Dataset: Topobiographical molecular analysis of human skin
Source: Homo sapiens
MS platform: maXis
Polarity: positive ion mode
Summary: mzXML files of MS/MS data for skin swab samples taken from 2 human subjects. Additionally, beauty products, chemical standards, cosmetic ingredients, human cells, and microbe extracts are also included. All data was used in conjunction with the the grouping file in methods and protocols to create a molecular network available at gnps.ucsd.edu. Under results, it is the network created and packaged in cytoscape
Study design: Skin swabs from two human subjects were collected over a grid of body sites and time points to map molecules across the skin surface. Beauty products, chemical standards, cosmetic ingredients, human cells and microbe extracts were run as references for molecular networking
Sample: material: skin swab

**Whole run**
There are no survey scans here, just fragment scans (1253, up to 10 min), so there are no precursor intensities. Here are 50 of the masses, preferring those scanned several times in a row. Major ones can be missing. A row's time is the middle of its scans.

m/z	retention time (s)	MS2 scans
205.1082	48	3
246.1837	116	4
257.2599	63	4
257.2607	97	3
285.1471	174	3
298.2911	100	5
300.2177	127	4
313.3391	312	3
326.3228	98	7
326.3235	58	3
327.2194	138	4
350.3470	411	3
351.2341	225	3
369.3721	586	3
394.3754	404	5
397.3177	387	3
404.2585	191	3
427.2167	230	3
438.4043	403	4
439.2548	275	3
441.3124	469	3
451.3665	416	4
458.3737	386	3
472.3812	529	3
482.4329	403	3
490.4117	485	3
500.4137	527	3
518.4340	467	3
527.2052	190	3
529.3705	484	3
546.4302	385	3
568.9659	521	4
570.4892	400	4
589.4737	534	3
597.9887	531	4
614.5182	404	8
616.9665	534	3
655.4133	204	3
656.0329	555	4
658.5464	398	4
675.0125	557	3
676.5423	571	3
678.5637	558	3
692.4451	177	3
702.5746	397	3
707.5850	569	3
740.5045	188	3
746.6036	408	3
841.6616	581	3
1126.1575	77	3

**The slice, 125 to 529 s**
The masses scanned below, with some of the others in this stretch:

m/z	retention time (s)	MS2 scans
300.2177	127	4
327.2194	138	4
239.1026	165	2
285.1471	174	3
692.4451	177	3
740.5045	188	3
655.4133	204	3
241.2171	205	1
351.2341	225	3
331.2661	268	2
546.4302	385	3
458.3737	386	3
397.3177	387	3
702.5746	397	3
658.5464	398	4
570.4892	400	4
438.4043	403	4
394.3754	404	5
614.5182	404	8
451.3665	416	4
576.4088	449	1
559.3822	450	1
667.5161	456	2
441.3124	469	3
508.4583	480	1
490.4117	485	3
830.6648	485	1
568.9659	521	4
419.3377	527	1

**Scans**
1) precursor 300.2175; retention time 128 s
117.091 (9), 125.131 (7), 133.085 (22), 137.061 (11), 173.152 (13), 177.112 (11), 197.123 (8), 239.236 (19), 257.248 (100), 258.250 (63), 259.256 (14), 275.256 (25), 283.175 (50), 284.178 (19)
Best ion formula, uncertain: C16H30NO4+. Much of the strong signal is not assigned to this ion.

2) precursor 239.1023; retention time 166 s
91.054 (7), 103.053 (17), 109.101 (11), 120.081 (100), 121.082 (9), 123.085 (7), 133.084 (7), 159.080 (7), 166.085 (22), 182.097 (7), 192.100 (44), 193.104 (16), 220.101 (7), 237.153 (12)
The ion is C11H15N2O4+. Confidence 0.96. Likely class: Carboxylic acids and derivatives.
Annotated peaks:
  166.085: C9H12NO2+ loss of C2H3NO2
  120.081: C8H10N+ loss of C3H5NO4
  109.101: C8H13+ loss of C3H2N2O4
  103.053: C8H7+ loss of C3H8N2O4
  91.054: C7H7+ loss of C4H8N2O4

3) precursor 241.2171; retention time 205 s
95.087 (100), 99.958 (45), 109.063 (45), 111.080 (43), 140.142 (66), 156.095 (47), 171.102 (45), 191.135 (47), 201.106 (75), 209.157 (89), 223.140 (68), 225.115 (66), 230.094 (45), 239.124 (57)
Best ion formula, uncertain: C15H29O2+.

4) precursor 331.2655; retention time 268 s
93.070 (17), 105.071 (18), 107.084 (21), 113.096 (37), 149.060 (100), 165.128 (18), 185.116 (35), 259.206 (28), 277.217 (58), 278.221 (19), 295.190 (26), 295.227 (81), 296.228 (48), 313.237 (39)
Best ion formula, uncertain: C22H35O2+. A better scan would help confirm this.

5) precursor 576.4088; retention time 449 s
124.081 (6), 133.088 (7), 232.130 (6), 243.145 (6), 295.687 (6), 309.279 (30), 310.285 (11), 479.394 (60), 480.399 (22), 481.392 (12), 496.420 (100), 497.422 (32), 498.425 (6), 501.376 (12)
Best ion formula, uncertain: C30H58NO9+. A better scan would help confirm this.

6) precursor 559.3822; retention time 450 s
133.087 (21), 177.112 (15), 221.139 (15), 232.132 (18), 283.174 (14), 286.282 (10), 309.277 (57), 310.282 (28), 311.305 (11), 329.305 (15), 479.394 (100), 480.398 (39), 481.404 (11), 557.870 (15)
Best ion formula, uncertain: C30H55O9+. Another ion of the same compound would help confirm this.

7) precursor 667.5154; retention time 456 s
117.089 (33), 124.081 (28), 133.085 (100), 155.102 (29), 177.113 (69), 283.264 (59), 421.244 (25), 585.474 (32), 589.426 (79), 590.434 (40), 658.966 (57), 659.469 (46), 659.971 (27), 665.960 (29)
Best ion formula, uncertain: C39H71O8+.

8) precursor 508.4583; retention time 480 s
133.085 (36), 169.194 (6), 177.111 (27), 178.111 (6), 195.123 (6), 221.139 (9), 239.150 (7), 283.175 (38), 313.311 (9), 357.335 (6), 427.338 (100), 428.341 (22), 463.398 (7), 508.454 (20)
Best ion formula, uncertain: C28H62NO6+. Much of the strong signal is not assigned to this ion.

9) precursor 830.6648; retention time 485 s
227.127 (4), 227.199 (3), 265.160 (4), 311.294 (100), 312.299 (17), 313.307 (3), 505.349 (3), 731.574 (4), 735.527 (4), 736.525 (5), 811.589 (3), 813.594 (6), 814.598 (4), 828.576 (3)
Best ion formula, uncertain: C47H93NO8P+. Confidence 0.60.
Annotated peaks:
  311.294: C20H39O2+
  227.127: C12H19O4+

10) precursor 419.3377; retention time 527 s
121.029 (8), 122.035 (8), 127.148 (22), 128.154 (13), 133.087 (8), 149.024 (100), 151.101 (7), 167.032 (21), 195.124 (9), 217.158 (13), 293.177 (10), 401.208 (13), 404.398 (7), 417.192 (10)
Best ion formula, uncertain: C23H47O6+.

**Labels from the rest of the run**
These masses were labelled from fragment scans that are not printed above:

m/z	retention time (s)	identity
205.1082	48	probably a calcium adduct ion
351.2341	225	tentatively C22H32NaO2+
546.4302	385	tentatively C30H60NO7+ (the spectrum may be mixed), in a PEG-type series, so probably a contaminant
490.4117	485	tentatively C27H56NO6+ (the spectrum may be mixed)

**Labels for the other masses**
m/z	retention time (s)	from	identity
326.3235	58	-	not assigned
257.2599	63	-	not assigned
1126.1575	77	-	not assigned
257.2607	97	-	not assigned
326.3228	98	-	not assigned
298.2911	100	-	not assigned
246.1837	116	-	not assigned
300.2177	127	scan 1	tentatively C16H30NO4+ (the spectrum may be mixed)
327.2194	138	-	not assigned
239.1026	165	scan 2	C11H15N2O4+
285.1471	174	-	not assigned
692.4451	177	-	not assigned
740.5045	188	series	probably an ethoxylated polymer, one of a series with steps of C2H4O
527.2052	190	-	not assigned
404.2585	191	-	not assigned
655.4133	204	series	probably an ethoxylated polymer, one of a series with steps of C2H4O
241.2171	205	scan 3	tentatively C15H29O2+
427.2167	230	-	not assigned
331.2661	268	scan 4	tentatively C22H35O2+
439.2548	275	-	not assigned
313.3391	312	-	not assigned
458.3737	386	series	probably an ethoxylated polymer, one of a series with steps of C2H4O
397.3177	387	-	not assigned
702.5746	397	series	probably an ethoxylated polymer, one of a series with steps of C2H4O
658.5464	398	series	probably an ethoxylated polymer, one of a series with steps of C2H4O
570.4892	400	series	probably an ethoxylated polymer, one of a series with steps of C2H4O
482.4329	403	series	probably an ethoxylated polymer, one of a series with steps of C2H4O
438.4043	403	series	probably an ethoxylated polymer, one of a series with steps of C2H4O
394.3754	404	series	probably an ethoxylated polymer, one of a series with steps of C2H4O
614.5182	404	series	probably an ethoxylated polymer, one of a series with steps of C2H4O
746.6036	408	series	probably an ethoxylated polymer, one of a series with steps of C2H4O
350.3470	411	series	probably an ethoxylated polymer, one of a series with steps of C2H4O
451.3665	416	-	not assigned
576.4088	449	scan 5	tentatively C30H58NO9+
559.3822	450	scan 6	tentatively C30H55O9+
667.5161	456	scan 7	tentatively C39H71O8+, in a PEG-type series, so probably a contaminant
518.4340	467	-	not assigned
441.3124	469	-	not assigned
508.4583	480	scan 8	tentatively C28H62NO6+ (the spectrum may be mixed)
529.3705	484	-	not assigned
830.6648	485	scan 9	tentatively C47H93NO8P+
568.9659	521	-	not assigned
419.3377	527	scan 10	tentatively C23H47O6+
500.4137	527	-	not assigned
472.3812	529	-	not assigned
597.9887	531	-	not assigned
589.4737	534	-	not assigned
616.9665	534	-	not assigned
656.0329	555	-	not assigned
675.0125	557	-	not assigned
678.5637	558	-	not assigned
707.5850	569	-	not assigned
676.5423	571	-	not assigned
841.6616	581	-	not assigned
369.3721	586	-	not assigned